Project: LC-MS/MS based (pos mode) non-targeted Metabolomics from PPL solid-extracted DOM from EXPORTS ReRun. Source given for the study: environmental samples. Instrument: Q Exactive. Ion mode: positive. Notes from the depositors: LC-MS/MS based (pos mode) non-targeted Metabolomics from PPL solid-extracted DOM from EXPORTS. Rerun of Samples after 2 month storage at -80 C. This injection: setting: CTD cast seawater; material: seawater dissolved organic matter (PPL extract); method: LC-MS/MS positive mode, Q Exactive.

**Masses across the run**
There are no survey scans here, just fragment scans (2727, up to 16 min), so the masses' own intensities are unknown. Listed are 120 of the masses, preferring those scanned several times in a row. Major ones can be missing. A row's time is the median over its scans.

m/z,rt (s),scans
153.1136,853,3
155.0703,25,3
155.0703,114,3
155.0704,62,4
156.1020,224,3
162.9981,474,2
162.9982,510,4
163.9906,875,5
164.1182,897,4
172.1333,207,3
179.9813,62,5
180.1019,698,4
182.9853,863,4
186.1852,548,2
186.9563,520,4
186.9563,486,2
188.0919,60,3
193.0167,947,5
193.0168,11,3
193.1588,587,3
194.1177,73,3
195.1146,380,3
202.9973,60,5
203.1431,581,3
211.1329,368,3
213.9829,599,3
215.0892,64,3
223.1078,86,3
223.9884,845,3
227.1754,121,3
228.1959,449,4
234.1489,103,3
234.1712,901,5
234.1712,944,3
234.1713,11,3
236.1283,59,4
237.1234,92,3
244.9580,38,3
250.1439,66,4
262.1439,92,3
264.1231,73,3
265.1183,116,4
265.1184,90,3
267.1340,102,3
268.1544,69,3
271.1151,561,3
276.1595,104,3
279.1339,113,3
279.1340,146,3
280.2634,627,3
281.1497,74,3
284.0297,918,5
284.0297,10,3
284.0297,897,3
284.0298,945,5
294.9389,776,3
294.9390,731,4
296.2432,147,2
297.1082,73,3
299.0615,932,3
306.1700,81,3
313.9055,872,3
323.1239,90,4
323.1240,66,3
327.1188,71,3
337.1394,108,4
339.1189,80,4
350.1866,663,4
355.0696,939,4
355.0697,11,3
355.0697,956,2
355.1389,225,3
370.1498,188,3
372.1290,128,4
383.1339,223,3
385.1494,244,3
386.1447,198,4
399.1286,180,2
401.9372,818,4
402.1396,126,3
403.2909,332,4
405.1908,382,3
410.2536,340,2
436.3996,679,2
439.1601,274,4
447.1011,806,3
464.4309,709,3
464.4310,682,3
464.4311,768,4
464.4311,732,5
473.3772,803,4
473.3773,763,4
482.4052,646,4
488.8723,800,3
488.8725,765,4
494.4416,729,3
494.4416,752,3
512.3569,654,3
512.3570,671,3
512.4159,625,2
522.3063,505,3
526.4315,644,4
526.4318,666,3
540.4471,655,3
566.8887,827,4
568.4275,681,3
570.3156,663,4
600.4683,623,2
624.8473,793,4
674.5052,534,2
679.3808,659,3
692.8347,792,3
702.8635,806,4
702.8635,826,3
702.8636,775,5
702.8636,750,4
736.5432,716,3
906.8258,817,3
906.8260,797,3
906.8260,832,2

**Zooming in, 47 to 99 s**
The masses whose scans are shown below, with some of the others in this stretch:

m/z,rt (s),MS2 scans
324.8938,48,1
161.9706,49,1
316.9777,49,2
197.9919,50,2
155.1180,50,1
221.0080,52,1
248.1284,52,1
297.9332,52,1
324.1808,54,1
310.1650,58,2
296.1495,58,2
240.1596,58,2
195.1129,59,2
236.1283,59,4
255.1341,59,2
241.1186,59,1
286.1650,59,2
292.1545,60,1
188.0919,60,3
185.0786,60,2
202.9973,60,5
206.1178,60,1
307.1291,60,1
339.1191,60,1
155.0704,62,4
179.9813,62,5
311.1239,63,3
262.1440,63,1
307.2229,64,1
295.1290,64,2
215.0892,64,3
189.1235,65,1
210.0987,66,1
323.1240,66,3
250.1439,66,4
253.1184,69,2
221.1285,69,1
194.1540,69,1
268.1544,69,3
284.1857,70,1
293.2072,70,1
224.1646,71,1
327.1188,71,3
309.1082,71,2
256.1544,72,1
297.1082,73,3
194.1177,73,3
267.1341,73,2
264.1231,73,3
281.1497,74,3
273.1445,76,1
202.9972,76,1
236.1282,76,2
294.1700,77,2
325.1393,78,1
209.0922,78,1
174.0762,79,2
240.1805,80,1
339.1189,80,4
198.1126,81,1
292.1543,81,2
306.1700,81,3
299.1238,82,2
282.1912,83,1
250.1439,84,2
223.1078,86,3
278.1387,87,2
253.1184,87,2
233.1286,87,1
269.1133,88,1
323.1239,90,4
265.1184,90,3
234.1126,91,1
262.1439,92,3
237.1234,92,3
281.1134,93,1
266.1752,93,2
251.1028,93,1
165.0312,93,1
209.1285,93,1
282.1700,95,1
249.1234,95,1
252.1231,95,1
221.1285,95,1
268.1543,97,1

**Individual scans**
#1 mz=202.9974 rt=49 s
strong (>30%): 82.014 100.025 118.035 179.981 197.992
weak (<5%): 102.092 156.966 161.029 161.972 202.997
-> Reads as magnesium adduct ion (MgC4H7N2O4S+).

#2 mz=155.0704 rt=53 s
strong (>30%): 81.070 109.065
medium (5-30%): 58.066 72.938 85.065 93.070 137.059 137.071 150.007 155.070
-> Likely formula C8H10O3 ([M+H]+, ion C8H11O3+).
Assigned peaks: 81.070 C6H9+ (loss of C2H2O3); 85.065 C5H9O+ (loss of C3H2O2); 93.070 C7H9+ (loss of CH2O3); 109.065 C7H9O+ (loss of CH2O2); 137.059 C8H9O2+ (loss of H2O); 155.070 precursor

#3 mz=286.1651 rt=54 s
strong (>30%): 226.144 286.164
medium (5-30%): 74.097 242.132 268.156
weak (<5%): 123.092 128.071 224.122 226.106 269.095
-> Losses from the precursor: C2H4O2 to 226.144. Low-mass fragments fit 74.097 C4H12N+.

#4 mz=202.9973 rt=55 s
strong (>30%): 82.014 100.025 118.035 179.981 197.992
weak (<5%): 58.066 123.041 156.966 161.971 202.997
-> Reads as magnesium adduct ion (MgC4H7N2O4S+).

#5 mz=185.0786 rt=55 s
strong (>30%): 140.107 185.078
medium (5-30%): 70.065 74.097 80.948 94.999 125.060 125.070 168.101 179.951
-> Not annotated.

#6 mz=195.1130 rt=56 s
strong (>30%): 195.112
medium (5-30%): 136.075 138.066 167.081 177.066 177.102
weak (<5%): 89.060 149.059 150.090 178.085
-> Ion formula C10H15N2O2+; adduct and structure open. This scan alone may not settle the call.
Assigned peaks: 136.075 C8H10NO+ (loss of C2H5NO); 149.059 C9H9O2+ (loss of CH6N2); 177.102 C10H13N2O+ (loss of H2O); 195.112 precursor
Structure candidates for C10H14N2O2 [M+H]+, most likely first: Laccarin, CC(O)=C1C(O)=NC2C1=NCCC2C 0.10; none of these 0.90

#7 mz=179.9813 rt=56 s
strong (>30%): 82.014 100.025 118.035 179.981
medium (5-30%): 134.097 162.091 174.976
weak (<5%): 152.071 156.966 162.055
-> Losses from the precursor: SO3 to 100.025.

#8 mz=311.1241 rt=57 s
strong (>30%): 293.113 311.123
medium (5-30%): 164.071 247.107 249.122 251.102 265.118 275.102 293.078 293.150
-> Likely formula C14H18N2O6 ([M+H]+, ion C14H19N2O6+).

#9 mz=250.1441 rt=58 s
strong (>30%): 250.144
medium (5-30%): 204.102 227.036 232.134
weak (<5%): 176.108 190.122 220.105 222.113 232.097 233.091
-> Ion formula probably C14H20NO3+.

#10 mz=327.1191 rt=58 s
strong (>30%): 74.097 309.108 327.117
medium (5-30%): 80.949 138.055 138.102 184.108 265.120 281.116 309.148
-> Ion formula probably C14H19N2O7+. This scan alone may not settle the call.

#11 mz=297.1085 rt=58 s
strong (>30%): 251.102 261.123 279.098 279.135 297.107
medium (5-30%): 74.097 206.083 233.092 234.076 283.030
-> Likely formula C13H16N2O6 ([M+H]+, ion C13H17N2O6+).
Assigned peaks: 74.097 C4H12N+; 233.092 C12H13N2O3+ (loss of CH2O2 + H2O); 234.076 C12H12NO4+ (loss of CH5NO2); 251.102 C12H15N2O4+ (loss of CH2O2); 279.098 C13H15N2O5+ (loss of H2O); 297.107 precursor
Structure candidates for C13H16N2O6 [M+H]+, most likely first: O=C(O)CCCN=CC=C1C=C(C(=O)O)NC(C(=O)O)C1 0.14; O=C(O)CCC(N=CC=C1C=C(C(=O)O)NCC1)C(=O)O 0.04; Cc1ncc(CO)c(C=NC(CCC(=O)O)C(=O)O)c1O 0.04; none of these 0.78

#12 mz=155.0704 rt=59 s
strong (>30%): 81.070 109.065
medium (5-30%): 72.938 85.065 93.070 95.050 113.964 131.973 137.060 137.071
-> Likely formula C8H10O3 ([M+H]+, ion C8H11O3+).
Assigned peaks: 81.070 C6H9+ (loss of C2H2O3); 85.065 C5H9O+ (loss of C3H2O2); 93.070 C7H9+ (loss of CH2O3); 95.050 C6H7O+ (loss of C2H4O2); 109.065 C7H9O+ (loss of CH2O2); 137.060 C8H9O2+ (loss of H2O)

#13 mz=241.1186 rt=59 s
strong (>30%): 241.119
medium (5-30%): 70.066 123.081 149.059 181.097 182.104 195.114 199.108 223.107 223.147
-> Ion formula probably C11H17N2O4+.
Assigned peaks: 70.066 C4H8N+; 123.081 C8H11O+; 149.059 C9H9O2+ (loss of C2H8N2O2); 181.097 C9H13N2O2+ (loss of C2H4O2); 195.114 C10H15N2O2+ (loss of CH2O2); 199.108 C9H15N2O3+ (loss of C2H2O); 241.119 precursor
Structure candidates for C11H16N2O4 [M+H]+, most likely first: 3-(2,4-dioxo-1,3-diazaspiro[4.5]decan-3-yl)propanoic acid, O=C(O)CCN1C(=O)NC2(CCCCC2)C1=O 0.07; Matsudipeptide A, CC1OOC(C)N2C(=O)C3CCCN3C(=O)C12 0.04; none of these 0.89

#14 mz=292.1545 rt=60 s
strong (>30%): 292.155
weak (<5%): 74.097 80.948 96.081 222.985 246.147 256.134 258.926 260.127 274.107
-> Ion formula probably C16H22NO4+.

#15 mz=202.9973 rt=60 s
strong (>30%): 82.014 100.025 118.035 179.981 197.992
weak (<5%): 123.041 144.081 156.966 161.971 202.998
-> Reads as magnesium adduct ion (MgC4H7N2O4S+).

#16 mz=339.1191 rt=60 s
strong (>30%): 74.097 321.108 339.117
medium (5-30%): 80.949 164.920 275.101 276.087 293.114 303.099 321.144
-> Ion formula probably C15H19N2O7+. This scan alone may not settle the call.
Assigned peaks: 74.097 C4H12N+; 275.101 C11H17NO7+•; 276.087 C14H14NO5+ (loss of CH5NO2); 293.114 C14H17N2O5+ (loss of CH2O2); 303.099 C15H15N2O5+ (loss of 2 H2O); 339.117 precursor
Structure candidates for C15H18N2O7 [M+H]+, most likely first: COc1cc(N2C(=O)NC(CCC(=O)O)C2=O)cc(OC)c1OC 0.10; none of these 0.90

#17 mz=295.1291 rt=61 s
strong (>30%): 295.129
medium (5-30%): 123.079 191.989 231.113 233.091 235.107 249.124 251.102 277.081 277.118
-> Ion formula C14H19N2O5+; adduct and structure open. This scan alone may not settle the call.

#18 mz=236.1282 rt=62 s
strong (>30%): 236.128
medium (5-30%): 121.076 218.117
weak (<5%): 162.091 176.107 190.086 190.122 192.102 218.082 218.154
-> Ion formula probably C13H18NO3+.

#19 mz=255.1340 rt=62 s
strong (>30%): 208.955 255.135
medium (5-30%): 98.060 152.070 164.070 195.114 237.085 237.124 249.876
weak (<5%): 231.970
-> Ion formula probably C12H19N2O4+. This scan alone may not settle the call.

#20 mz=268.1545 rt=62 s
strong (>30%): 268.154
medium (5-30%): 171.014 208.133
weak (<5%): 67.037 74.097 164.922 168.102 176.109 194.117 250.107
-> Ion formula C14H22NO4+; adduct and structure open. This scan alone may not settle the call.

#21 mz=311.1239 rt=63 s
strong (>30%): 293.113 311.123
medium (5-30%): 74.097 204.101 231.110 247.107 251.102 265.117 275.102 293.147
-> Likely formula C14H18N2O6 ([M+H]+, ion C14H19N2O6+).

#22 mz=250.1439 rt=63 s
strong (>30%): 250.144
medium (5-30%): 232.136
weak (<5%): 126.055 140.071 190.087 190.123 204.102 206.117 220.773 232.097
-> Ion formula C14H20NO3+; adduct and structure open.
Assigned peaks: 126.055 C6H8NO2+; 140.071 C7H10NO2+; 190.087 C11H12NO2+ (loss of C3H8O); 190.123 C12H16NO+ (loss of C2H4O2); 204.102 C12H14NO2+ (loss of C2H6O); 206.117 C12H16NO2+ (loss of C2H4O); 250.144 precursor

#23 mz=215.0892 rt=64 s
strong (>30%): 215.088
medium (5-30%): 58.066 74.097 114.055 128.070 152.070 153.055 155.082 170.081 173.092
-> Low-mass fragments fit 173.092 C7H13N2O3+, 170.081 C8H12NO3+, 155.082 C7H11N2O2+, 58.066 C3H8N+.

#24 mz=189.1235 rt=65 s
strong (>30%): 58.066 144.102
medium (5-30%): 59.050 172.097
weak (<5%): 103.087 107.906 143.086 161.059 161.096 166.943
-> Ion formula C8H17N2O3+; adduct and structure open. Class: Carboxylic acids and derivatives.
Assigned peaks: 58.066 C3H8N+; 59.050 C3H7O+; 144.102 C7H14NO2+ (loss of CH3NO); 172.097 C8H14NO3+ (loss of NH3)

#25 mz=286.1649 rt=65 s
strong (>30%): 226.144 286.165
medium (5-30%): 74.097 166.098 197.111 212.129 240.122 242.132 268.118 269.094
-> Ion formula probably C14H24NO5+.
Assigned peaks: 74.097 C4H12N+; 212.129 C11H18NO3+ (loss of C3H6O2); 226.144 C12H20NO3+ (loss of C2H4O2); 286.165 precursor
Structure candidates for C14H23NO5 [M+H]+, most likely first: CCOC(=O)C1CC2CC(O)CCC2CN1C(=O)OC 0.31; CC(C)C(NC(=O)CC1(CC(=O)O)CCCC1)C(=O)O 0.04; none of these 0.65

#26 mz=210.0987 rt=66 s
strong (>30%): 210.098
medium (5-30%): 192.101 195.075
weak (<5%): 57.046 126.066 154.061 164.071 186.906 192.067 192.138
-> Likely formula C8H11N5O2 ([M+H]+, ion C8H12N5O2+). Class: Imidazopyrimidines.
Assigned peaks: 57.046 C2H5N2+; 126.066 C5H8N3O+ (loss of C3H4N2O); 154.061 C6H8N3O2+ (loss of C2H4N2); 164.071 C7H8N4O+•; 195.075 C7H9N5O2+•; 210.098 precursor
Structure candidates for C8H11N5O2 [M+H]+, most likely first: 8-hydroxy-6-imino-1,3,9-trimethylpurin-2-one, Cn1c(=N)c2nc(O)n(C)c2n(C)c1=O 0.08; 2-amino-6-methoxy-7,9-dimethylpurin-8-one, COc1nc(N)nc2c1n(C)c(=O)n2C 0.06; 8-Aminocaffeine, Cn1c(=O)c2c(nc(N)n2C)n(C)c1=O 0.04; Cn1c(=O)c2c(nc(O)n2C)n(C)c1=N (in silico) 0.03; none of these 0.79

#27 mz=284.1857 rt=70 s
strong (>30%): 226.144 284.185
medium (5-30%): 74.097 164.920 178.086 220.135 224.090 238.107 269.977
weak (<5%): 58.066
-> Ion formula C15H26NO4+; adduct and structure open.
Assigned peaks: 58.066 C3H8N+; 74.097 C4H12N+; 226.144 C12H20NO3+ (loss of C3H6O); 284.185 precursor

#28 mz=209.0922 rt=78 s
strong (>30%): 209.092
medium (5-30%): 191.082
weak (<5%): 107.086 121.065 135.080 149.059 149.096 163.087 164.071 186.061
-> [M+H]+ of C10H12N2O3: Allobarbital, C=CCC1(CC=C)C(=O)NC(=O)NC1=O. Class: Diazines.
Assigned peaks: 107.086 C8H11+; 121.065 C8H9O+ (loss of C2H4N2O2); 135.080 C9H11O+ (loss of CH2N2O2); 149.059 C9H9O2+ (loss of CH4N2O); 163.087 C9H11N2O+ (loss of CH2O2); 164.071 C9H10NO2+ (loss of CH3NO); 191.082 C10H11N2O2+ (loss of H2O); 209.092 precursor
Structure candidates for C10H12N2O3 [M+H]+, most likely first: Allobarbital, C=CCC1(CC=C)C(=O)NC(=O)NC1=O 0.91; none of these 0.09

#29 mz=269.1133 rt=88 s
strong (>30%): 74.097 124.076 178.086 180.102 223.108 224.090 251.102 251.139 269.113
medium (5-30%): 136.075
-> Ion formula C12H17N2O5+; adduct and structure open.
Assigned peaks: 74.097 C4H12N+; 124.076 C7H10NO+; 136.075 C8H10NO+; 178.086 C10H12NO2+ (loss of C2H5NO3); 180.102 C10H14NO2+ (loss of C2H3NO3); 223.108 C11H15N2O3+ (loss of CH2O2); 269.113 precursor
Structure candidates for C12H16N2O5 [M+H]+, most likely first: C=CCC1(C(C)CCC(=O)O)C(=O)NC(=O)NC1=O 0.06; C=CCC1(CCCCC(=O)O)C(=O)NC(=O)NC1=O 0.04; none of these 0.90

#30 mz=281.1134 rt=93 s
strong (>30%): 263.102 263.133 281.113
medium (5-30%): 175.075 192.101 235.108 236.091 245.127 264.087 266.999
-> Ion formula C13H17N2O5+; adduct and structure open. This scan alone may not settle the call.
Assigned peaks: 235.108 C12H15N2O3+ (loss of CH2O2); 264.087 C13H14NO5+ (loss of NH3); 281.113 precursor

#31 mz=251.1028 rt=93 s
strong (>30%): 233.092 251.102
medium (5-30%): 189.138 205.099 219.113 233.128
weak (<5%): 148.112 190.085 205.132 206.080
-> Ion formula C12H15N2O4+; adduct and structure open. This scan alone may not settle the call.

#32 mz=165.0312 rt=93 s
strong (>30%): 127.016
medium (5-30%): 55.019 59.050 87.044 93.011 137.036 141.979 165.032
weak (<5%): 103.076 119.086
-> Losses from the precursor: CO to 137.036. Low-mass fragments fit 87.044 C4H7O2+. Tentative formulas, best first: C5H10O4P+, score 0.46.

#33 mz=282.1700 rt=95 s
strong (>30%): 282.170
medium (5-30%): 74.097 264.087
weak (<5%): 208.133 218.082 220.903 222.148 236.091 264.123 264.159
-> Ion formula C15H24NO4+; adduct and structure open.

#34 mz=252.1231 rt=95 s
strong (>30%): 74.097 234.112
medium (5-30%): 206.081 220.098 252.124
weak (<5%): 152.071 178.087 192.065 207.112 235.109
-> Likely formula C13H17NO4 ([M+H]+, ion C13H18NO4+).
Assigned peaks: 74.097 C4H12N+; 152.071 C8H10NO2+; 178.087 C10H12NO2+ (loss of C3H6O2); 206.081 C11H12NO3+ (loss of C2H6O); 220.098 C12H14NO3+ (loss of CH4O); 234.112 C13H16NO3+ (loss of H2O); 252.124 precursor

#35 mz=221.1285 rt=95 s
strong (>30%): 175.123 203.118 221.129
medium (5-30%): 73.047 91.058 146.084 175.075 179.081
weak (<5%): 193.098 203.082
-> Likely formula C12H16N2O2 ([M+H]+, ion C12H17N2O2+).
Assigned peaks: 146.084 C9H10N2+•; 175.123 C11H15N2+ (loss of CH2O2); 179.081 C9H11N2O2+ (loss of C3H6); 193.098 C10H13N2O2+ (loss of C2H4); 203.118 C12H15N2O+ (loss of H2O); 221.129 precursor

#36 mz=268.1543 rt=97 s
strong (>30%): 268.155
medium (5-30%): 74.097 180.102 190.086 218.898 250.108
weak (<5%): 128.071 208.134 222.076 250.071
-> Likely formula C14H21NO4 ([M+H]+, ion C14H22NO4+).
Assigned peaks: 74.097 C4H12N+; 128.071 C6H10NO2+; 180.102 C10H14NO2+ (loss of C4H8O2); 190.086 C11H12NO2+; 208.134 C12H18NO2+ (loss of C2H4O2); 268.155 precursor
Structure candidates for C14H21NO4 [M+H]+, most likely first: 3,5-diethoxycarbonyl-1,4-dihydrocollidine, CCOC(=O)C1=C(C)NC(C)=C(C(=O)OCC)C1C 0.31; Aspersitin, CCC(C)C(=O)C1=C(N)C(C)(O)C(=O)C(C)=C1OC 0.07; none of these 0.62

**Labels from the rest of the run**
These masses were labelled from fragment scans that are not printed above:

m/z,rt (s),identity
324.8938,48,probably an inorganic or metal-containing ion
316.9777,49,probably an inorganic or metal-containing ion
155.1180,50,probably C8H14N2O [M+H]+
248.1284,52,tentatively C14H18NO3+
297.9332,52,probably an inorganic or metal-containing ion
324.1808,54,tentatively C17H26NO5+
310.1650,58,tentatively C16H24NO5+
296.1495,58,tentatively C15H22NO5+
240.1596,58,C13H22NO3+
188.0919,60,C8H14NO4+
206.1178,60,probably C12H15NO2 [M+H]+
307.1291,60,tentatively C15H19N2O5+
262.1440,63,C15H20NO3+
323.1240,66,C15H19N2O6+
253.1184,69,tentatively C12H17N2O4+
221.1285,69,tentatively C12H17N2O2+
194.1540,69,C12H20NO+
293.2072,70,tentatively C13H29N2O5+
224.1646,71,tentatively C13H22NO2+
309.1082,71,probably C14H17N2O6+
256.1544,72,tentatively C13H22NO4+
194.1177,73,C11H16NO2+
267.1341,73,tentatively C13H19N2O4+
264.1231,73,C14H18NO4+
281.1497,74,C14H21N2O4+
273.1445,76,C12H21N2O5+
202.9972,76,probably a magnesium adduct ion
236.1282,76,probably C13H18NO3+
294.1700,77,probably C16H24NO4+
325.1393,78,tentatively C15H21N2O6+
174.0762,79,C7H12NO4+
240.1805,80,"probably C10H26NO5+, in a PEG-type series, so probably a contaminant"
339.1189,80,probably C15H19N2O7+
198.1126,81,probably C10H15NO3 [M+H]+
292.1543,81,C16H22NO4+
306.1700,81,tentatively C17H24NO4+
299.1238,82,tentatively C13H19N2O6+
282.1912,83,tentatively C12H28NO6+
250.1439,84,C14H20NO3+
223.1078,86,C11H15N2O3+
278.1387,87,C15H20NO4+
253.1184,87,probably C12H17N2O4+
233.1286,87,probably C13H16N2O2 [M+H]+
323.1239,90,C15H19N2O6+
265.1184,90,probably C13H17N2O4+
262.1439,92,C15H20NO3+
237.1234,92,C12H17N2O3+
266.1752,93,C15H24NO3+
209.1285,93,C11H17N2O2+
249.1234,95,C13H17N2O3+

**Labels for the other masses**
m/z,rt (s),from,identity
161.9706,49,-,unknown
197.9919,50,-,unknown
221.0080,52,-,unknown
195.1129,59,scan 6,probably C10H15N2O2+
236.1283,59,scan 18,tentatively C13H18NO3+
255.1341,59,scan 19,tentatively C12H19N2O4+
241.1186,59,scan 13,tentatively C11H17N2O4+
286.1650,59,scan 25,tentatively C14H24NO5+
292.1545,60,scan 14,tentatively C16H22NO4+
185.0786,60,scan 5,unknown
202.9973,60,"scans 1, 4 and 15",probably a magnesium adduct ion
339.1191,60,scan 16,tentatively C15H19N2O7+
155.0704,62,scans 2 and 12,probably C8H10O3 [M+H]+
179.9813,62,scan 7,unknown
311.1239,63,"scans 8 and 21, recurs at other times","probably C14H18N2O6 [M+H]+ (perhaps background, or a peak's tail)"
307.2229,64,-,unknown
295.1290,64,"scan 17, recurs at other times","probably C14H19N2O5+ (perhaps background, or a peak's tail)"
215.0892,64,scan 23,unknown
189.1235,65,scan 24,C8H17N2O3+
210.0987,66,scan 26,probably C8H11N5O2 [M+H]+
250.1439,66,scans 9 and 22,tentatively C14H20NO3+
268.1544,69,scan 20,probably C14H22NO4+
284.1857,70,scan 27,C15H26NO4+
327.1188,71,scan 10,tentatively C14H19N2O7+
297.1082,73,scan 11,probably C13H16N2O6 [M+H]+
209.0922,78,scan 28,"Allobarbital, C10H12N2O3 [M+H]+"
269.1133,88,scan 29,C12H17N2O5+
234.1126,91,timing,probably [M+H-H2O]+ of the molecule that gives 252.1231 (C13H17NO4)
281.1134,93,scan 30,probably C13H17N2O5+
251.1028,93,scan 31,probably C12H15N2O4+
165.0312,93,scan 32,unknown
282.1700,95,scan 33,probably C15H24NO4+
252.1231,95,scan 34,probably C13H17NO4 [M+H]+
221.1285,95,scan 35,probably C12H16N2O2 [M+H]+
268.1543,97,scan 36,probably C14H21NO4 [M+H]+

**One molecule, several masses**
- At 95 s, 2 masses probably come from one molecule, C13H17NO4: 252.1231 [M+H]+ and 234.1126 [M+H-H2O]+.